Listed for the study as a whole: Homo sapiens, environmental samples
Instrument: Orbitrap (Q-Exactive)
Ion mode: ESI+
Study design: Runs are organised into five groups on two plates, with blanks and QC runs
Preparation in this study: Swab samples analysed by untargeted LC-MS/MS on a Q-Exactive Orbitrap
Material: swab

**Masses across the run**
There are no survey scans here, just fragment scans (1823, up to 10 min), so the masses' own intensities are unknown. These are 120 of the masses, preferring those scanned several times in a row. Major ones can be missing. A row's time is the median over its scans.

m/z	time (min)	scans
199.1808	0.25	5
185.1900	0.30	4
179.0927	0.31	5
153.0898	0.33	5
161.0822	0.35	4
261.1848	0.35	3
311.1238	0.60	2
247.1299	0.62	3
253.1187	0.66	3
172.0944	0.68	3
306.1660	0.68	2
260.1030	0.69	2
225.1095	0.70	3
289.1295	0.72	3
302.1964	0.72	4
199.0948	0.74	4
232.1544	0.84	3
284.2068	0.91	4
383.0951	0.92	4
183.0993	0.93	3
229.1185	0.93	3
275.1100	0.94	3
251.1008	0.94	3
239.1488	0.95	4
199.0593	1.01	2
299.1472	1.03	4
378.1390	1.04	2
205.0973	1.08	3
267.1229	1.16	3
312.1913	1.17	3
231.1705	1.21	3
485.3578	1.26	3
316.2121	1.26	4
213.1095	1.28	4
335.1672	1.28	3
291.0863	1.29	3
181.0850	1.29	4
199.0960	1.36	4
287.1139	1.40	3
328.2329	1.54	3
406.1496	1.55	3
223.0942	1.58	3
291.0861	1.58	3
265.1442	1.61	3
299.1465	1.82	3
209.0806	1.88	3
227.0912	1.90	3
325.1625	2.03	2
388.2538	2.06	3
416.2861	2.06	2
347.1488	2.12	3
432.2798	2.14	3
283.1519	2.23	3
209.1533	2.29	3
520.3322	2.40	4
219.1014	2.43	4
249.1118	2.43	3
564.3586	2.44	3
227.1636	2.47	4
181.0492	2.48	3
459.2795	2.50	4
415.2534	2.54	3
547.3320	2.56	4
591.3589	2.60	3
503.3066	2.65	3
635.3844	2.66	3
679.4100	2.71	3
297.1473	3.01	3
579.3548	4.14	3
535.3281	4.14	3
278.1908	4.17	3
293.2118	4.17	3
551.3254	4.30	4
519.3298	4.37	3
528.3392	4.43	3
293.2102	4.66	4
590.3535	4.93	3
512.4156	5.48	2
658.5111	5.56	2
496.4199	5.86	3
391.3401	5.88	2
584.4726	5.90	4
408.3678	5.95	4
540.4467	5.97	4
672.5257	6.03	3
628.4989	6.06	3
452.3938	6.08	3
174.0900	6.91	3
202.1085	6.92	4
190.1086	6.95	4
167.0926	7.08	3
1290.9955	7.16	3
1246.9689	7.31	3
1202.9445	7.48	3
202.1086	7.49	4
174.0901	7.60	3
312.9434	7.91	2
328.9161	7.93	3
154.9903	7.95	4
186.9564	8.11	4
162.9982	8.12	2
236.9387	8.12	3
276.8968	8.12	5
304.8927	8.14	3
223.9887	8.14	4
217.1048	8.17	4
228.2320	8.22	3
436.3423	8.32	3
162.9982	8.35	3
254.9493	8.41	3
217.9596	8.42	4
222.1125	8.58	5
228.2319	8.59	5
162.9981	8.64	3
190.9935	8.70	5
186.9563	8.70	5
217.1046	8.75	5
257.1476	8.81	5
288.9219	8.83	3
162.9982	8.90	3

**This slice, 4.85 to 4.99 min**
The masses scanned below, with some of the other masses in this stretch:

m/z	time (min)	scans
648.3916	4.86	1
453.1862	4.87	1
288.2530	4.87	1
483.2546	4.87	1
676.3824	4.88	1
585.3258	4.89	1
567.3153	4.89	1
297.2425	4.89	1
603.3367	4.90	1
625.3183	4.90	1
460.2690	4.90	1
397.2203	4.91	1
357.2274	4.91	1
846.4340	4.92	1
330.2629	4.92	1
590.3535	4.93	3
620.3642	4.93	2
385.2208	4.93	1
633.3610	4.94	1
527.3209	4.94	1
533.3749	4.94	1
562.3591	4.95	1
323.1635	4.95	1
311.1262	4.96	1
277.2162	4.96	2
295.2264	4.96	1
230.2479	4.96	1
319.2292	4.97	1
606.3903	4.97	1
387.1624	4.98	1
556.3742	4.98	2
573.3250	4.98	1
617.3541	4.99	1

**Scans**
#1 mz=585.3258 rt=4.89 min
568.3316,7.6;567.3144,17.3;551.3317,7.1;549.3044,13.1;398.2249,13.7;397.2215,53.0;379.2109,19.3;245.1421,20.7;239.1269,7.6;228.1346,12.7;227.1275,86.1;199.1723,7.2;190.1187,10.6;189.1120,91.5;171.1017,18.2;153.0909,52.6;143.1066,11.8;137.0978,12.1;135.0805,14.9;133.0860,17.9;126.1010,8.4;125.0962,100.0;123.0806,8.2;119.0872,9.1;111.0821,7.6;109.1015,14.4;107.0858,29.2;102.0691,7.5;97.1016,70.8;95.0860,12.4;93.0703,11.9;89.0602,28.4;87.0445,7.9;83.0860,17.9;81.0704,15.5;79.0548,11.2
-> Ion formula probably C30H49O11+.
Peak formulas, by exact mass:
79.0548 C6H7+
81.0704 C6H9+
83.0860 C6H11+
87.0445 C4H7O2+
89.0602 C4H9O2+
93.0703 C7H9+
95.0860 C7H11+
97.1016 C7H13+
107.0858 C8H11+
109.1015 C8H13+
123.0806 C8H11O+
125.0962 C8H13O+
135.0805 C9H11O+
143.1066 C8H15O2+
153.0909 C9H13O2+
171.1017 C9H15O3+
189.1120 C9H17O4+
227.1275 C12H19O4+
239.1269 C13H19O4+
379.2109 C21H31O6+
397.2215 C21H33O7+
549.3044 C30H45O9+ loss of 2 H2O
567.3144 C30H47O10+ loss of H2O

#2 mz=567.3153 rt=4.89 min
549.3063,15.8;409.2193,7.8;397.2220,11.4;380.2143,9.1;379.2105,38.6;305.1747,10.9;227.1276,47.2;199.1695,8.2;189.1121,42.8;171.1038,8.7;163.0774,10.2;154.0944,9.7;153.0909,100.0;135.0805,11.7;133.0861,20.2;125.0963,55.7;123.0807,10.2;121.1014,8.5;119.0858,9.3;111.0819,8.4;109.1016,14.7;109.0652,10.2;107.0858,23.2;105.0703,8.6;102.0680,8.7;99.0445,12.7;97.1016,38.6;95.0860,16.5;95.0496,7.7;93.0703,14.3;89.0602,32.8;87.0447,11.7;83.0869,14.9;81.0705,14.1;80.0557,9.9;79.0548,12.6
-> Ion formula probably C30H47O10+. This ion alone may not settle the call. Confidence 0.76.
Peak formulas, by exact mass:
79.0548 C6H7+
81.0705 C6H9+
87.0447 C4H7O2+
89.0602 C4H9O2+
93.0703 C7H9+
95.0496 C6H7O+
95.0860 C7H11+
97.1016 C7H13+
99.0445 C5H7O2+
105.0703 C8H9+
107.0858 C8H11+
109.0652 C7H9O+
109.1016 C8H13+
119.0858 C9H11+
121.1014 C9H13+
123.0807 C8H11O+
125.0963 C8H13O+
135.0805 C9H11O+
153.0909 C9H13O2+
189.1121 C9H17O4+
199.1695 C12H23O2+
227.1276 C12H19O4+
305.1747 C18H25O4+
379.2105 C21H31O6+
397.2220 C21H33O7+
549.3063 C30H45O9+ loss of H2O

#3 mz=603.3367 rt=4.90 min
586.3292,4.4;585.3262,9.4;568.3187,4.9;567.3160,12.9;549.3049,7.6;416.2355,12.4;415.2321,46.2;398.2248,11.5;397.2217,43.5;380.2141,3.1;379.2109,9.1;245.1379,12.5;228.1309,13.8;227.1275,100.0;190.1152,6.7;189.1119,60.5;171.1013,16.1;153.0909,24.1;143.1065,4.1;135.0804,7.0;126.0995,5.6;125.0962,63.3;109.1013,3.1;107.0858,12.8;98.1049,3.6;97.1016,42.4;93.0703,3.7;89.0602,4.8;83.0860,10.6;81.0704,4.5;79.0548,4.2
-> Ion formula probably C30H51O12+.
Peak formulas, by exact mass:
79.0548 C6H7+
81.0704 C6H9+
83.0860 C6H11+
89.0602 C4H9O2+
97.1016 C7H13+
107.0858 C8H11+
125.0962 C8H13O+
135.0804 C9H11O+
143.1065 C8H15O2+
153.0909 C9H13O2+
171.1013 C9H15O3+
189.1119 C9H17O4+
227.1275 C12H19O4+
245.1379 C12H21O5+
379.2109 C21H31O6+
397.2217 C21H33O7+
415.2321 C21H35O8+
549.3049 C30H45O9+ loss of 3 H2O
567.3160 C30H47O10+ loss of 2 H2O
585.3262 C30H49O11+ loss of H2O

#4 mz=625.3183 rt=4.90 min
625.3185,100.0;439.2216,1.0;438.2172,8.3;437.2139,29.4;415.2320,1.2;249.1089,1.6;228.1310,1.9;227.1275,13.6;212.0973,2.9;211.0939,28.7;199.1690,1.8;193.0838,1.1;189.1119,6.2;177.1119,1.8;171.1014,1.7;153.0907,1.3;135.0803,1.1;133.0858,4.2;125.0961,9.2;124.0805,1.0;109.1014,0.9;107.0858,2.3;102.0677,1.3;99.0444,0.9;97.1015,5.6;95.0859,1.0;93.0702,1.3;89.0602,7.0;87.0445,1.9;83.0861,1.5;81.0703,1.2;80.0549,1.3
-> Ion formula probably C30H50NaO12+.
Peak formulas, by exact mass:
81.0703 C6H9+
83.0861 C6H11+
87.0445 C4H7O2+
89.0602 C4H9O2+
93.0702 C7H9+
97.1015 C7H13+
107.0858 C8H11+
125.0961 C8H13O+
153.0907 C9H13O2+
171.1014 C9H15O3+
177.1119 C8H17O4+
189.1119 C9H17O4+
199.1690 C12H23O2+
211.0939 C9H16NaO4+
227.1275 C12H19O4+
249.1089 C12H18NaO4+
437.2139 C21H34NaO8+
625.3185 C30H50NaO12+ precursor

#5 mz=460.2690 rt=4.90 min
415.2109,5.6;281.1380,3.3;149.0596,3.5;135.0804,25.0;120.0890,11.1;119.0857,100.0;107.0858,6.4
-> Ion formula probably C26H38NO6+. A better scan would help confirm this. Confidence 0.86.
Peak formulas, by exact mass:
107.0858 C8H11+
119.0857 C9H11+
135.0804 C9H11O+
415.2109 C24H31O6+ loss of C2H7N

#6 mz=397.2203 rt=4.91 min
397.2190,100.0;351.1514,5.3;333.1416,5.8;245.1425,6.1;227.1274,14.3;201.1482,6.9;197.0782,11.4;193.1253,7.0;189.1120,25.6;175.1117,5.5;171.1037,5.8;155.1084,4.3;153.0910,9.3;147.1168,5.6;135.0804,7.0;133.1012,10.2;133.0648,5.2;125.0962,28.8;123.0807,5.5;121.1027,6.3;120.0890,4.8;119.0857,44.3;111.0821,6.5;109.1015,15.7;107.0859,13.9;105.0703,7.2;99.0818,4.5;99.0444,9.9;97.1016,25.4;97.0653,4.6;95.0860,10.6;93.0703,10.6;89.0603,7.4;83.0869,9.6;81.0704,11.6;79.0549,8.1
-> Fragments with one fitting formula: 147.1168 C11H15+, 119.0857 C9H11+, 109.1015 C8H13+, 107.0859 C8H11+, 105.0703 C8H9+, 99.0444 C5H7O2+, 97.1016 C7H13+, 97.0653 C6H9O+, 95.0860 C7H11+, 93.0703 C7H9+, 89.0603 C4H9O2+, 81.0704 C6H9+, 79.0549 C6H7+. Tentative formulas, best first: C21H33O7+, score 0.16; C19H34NaO7+, score 0.11. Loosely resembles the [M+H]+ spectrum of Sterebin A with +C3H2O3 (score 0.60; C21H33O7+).

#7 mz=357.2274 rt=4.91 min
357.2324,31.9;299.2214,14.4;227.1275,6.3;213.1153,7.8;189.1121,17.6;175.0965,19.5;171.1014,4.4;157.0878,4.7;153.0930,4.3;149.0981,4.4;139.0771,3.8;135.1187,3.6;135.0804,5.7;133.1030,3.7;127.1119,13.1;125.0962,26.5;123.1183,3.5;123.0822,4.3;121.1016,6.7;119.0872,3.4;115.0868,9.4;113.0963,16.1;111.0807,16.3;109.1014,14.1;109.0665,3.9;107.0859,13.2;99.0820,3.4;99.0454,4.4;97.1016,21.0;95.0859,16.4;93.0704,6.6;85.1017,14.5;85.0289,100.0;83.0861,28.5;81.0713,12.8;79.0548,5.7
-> Tentative formulas, best first: C19H33O6+, score 0.71. Top candidate: [M+H]+ of C19H32O6. If C19H33O6+: assigned ions: 299.2214 C17H31O4+, 227.1275 C12H19O4+, 189.1121 C9H17O4+, 175.0965 C8H15O4+, 171.1014 C9H15O3+, 135.0804 C9H11O+, 127.1119 C8H15O+, 125.0962 C8H13O+, 121.1016 C9H13+, 113.0963 C7H13O+, 111.0807 C7H11O+, 109.1014 C8H13+, 107.0859 C8H11+, 97.1016 C7H13+, 95.0859 C7H11+, 93.0704 C7H9+, 85.1017 C6H13+, 85.0289 C4H5O2+, 83.0861 C6H11+, 79.0548 C6H7+.

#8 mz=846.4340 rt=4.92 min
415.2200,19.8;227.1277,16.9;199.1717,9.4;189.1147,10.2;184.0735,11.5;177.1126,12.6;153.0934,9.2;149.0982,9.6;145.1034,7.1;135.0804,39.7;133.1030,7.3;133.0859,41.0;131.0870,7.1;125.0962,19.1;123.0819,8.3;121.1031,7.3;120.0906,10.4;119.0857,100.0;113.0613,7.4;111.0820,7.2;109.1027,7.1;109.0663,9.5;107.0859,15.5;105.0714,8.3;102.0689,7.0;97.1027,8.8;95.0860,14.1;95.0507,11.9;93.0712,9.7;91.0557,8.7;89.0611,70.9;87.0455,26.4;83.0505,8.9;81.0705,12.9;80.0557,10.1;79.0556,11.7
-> Fragments with one fitting formula: 119.0857 C9H11+, 107.0859 C8H11+, 95.0860 C7H11+, 81.0705 C6H9+.

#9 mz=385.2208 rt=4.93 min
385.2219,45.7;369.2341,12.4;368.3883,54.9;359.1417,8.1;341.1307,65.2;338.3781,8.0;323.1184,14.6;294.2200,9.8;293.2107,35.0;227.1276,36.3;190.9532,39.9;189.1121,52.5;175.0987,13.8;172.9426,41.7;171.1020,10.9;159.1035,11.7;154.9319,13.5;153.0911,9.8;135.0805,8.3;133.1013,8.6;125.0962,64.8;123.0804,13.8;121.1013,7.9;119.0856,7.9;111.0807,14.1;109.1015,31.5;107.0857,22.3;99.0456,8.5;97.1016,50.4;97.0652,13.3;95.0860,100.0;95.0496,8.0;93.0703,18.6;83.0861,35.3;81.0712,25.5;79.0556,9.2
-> Ion formula probably C20H33O7+. A better scan would help confirm this. Confidence 0.69.
Peak formulas, by exact mass:
83.0861 C6H11+
93.0703 C7H9+
95.0496 C6H7O+
95.0860 C7H11+
97.0652 C6H9O+
97.1016 C7H13+
107.0857 C8H11+
109.1015 C8H13+
111.0807 C7H11O+
119.0856 C9H11+
121.1013 C9H13+
123.0804 C8H11O+
125.0962 C8H13O+
135.0805 C9H11O+
153.0911 C9H13O2+
171.1020 C9H15O3+
189.1121 C9H17O4+
227.1276 C12H19O4+
293.2107 C18H29O3+ loss of C2H4O4
385.2219 C20H33O7+ precursor

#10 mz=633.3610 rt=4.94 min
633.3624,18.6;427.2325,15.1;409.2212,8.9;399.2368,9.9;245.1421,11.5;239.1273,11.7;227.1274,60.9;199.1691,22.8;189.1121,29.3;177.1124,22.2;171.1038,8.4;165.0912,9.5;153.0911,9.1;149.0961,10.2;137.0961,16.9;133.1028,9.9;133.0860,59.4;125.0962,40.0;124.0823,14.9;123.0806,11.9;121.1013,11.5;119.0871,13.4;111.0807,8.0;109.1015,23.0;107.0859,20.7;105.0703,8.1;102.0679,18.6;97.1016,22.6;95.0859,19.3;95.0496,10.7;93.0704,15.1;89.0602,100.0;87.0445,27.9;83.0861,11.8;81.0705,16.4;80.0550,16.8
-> Fragments with one fitting formula: 121.1013 C9H13+, 111.0807 C7H11O+, 109.1015 C8H13+, 107.0859 C8H11+, 105.0703 C8H9+, 97.1016 C7H13+, 95.0859 C7H11+, 95.0496 C6H7O+, 93.0704 C7H9+, 89.0602 C4H9O2+, 87.0445 C4H7O2+, 83.0861 C6H11+, 81.0705 C6H9+. Tentative formulas, best first: C35H53O10+, score 0.17; C33H54NaO10+, score 0.11.

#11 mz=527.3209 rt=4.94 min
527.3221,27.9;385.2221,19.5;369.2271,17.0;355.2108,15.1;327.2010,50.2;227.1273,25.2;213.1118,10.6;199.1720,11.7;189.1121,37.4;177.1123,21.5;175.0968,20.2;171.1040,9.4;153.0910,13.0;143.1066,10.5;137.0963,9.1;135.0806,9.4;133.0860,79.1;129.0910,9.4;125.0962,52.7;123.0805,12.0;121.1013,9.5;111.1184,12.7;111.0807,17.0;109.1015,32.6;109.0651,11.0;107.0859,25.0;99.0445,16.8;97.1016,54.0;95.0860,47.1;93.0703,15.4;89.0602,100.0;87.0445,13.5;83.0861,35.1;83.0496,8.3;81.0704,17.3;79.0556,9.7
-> Ion formula probably C28H47O9+. Confidence 0.69.
Peak formulas, by exact mass:
81.0704 C6H9+
83.0496 C5H7O+
83.0861 C6H11+
87.0445 C4H7O2+
89.0602 C4H9O2+
93.0703 C7H9+
95.0860 C7H11+
97.1016 C7H13+
99.0445 C5H7O2+
107.0859 C8H11+
109.0651 C7H9O+
109.1015 C8H13+
111.0807 C7H11O+
121.1013 C9H13+
123.0805 C8H11O+
125.0962 C8H13O+
129.0910 C7H13O2+
135.0806 C9H11O+
137.0963 C9H13O+
143.1066 C8H15O2+
153.0910 C9H13O2+
175.0968 C8H15O4+
177.1123 C8H17O4+
189.1121 C9H17O4+
213.1118 C11H17O4+
227.1273 C12H19O4+
327.2010 C14H31O8+
355.2108 C19H31O6+
369.2271 C20H33O6+
385.2221 C20H33O7+
527.3221 C28H47O9+ precursor

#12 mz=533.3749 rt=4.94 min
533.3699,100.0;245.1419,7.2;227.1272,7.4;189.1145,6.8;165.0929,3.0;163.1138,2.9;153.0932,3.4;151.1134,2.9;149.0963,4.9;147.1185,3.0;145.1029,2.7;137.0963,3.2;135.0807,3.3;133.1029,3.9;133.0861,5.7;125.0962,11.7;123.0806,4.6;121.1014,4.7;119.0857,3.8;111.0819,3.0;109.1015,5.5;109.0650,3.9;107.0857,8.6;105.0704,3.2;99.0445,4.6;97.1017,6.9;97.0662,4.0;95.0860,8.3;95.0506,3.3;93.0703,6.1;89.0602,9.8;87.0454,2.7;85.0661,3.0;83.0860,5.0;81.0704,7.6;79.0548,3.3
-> Fragments with one fitting formula: 121.1014 C9H13+, 119.0857 C9H11+, 109.1015 C8H13+, 107.0857 C8H11+, 105.0704 C8H9+, 99.0445 C5H7O2+, 97.1017 C7H13+, 95.0860 C7H11+, 93.0703 C7H9+, 89.0602 C4H9O2+, 83.0860 C6H11+, 81.0704 C6H9+, 79.0548 C6H7+.

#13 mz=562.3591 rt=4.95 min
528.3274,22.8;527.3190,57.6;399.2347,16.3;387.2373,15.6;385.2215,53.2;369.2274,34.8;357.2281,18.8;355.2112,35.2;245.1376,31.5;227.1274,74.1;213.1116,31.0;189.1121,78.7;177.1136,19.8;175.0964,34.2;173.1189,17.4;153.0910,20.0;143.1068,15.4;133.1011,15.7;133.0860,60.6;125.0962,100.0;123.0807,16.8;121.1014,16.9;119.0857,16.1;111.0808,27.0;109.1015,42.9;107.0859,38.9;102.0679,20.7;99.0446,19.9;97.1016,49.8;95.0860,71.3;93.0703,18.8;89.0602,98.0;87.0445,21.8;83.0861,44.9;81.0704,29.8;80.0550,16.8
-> Tentative formulas, best first: C28H52NO10+, score 0.72. If C28H52NO10+: fragment formulas: 387.2373 C20H35O7+, 385.2215 C20H33O7+, 369.2274 C20H33O6+, 357.2281 C19H33O6+, 355.2112 C19H31O6+, 245.1376 C12H21O5+, 227.1274 C12H19O4+, 213.1116 C11H17O4+, 189.1121 C9H17O4+, 175.0964 C8H15O4+, 153.0910 C9H13O2+, 143.1068 C8H15O2+, 125.0962 C8H13O+, 123.0807 C8H11O+, 121.1014 C9H13+, 119.0857 C9H11+, 111.0808 C7H11O+, 109.1015 C8H13+, 107.0859 C8H11+, 99.0446 C5H7O2+, 97.1016 C7H13+, 95.0860 C7H11+, 93.0703 C7H9+, 89.0602 C4H9O2+, 87.0445 C4H7O2+, 83.0861 C6H11+, 81.0704 C6H9+.

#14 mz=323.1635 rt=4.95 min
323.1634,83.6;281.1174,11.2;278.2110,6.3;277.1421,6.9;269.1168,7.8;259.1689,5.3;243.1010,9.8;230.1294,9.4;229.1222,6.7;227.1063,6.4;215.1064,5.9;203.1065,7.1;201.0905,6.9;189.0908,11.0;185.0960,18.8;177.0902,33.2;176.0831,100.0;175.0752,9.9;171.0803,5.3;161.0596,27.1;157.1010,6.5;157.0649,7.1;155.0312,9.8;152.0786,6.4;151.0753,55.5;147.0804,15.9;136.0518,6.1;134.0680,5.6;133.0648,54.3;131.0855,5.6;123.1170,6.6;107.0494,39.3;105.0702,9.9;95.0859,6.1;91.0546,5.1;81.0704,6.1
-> Losses from the precursor: C3H6 to 281.1174. Tentative formulas, best first: C21H23O3+, score 0.90. If C21H23O3+: assigned product ions: 281.1174 C18H17O3+, 269.1168 C17H17O3+, 243.1010 C15H15O3+, 229.1222 C15H17O2+, 227.1063 C15H15O2+, 215.1064 C14H15O2+, 203.1065 C13H15O2+, 201.0905 C13H13O2+, 189.0908 C12H13O2+, 185.0960 C13H13O+, 175.0752 C11H11O2+, 171.0803 C12H11O+, 161.0596 C10H9O2+, 157.1010 C12H13+, 157.0649 C11H9O+, 151.0753 C9H11O2+, 147.0804 C10H11O+, 133.0648 C9H9O+, 131.0855 C10H11+, 123.1170 C9H15+, 107.0494 C7H7O+, 105.0702 C8H9+, 95.0859 C7H11+, 91.0546 C7H7+, 81.0704 C6H9+.

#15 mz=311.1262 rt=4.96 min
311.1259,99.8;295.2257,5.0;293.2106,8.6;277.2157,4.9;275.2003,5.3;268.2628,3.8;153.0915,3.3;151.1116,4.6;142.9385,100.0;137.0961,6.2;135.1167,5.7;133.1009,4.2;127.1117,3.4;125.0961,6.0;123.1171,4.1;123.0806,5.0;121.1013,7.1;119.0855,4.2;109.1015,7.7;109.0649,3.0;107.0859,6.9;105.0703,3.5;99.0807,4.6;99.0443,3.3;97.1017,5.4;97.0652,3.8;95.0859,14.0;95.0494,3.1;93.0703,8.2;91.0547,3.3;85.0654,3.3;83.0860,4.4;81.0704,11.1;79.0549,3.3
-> Fragments with one fitting formula: 135.1167 C10H15+, 121.1013 C9H13+, 109.1015 C8H13+, 107.0859 C8H11+, 97.1017 C7H13+, 95.0859 C7H11+, 93.0703 C7H9+, 81.0704 C6H9+.

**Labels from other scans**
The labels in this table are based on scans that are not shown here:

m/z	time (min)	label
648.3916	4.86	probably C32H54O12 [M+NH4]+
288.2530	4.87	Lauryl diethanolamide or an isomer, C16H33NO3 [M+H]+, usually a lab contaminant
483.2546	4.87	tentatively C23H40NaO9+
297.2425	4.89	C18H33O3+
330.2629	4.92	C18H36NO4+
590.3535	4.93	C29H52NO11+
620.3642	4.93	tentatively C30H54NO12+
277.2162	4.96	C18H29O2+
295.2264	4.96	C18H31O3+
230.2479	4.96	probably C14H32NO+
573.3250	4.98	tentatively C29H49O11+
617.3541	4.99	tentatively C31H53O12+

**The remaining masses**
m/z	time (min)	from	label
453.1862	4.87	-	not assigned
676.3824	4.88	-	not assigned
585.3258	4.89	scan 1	tentatively C30H49O11+
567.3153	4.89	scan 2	tentatively C30H47O10+
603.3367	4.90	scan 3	tentatively C30H51O12+
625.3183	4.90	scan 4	tentatively C30H50NaO12+
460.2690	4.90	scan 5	tentatively C26H38NO6+
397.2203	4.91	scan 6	not assigned
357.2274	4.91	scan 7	not assigned
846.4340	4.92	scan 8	not assigned
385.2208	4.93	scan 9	tentatively C20H33O7+
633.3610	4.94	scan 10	not assigned
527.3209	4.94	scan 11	tentatively C28H47O9+
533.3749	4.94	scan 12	not assigned
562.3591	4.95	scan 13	not assigned
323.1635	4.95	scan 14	not assigned
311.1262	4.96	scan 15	not assigned
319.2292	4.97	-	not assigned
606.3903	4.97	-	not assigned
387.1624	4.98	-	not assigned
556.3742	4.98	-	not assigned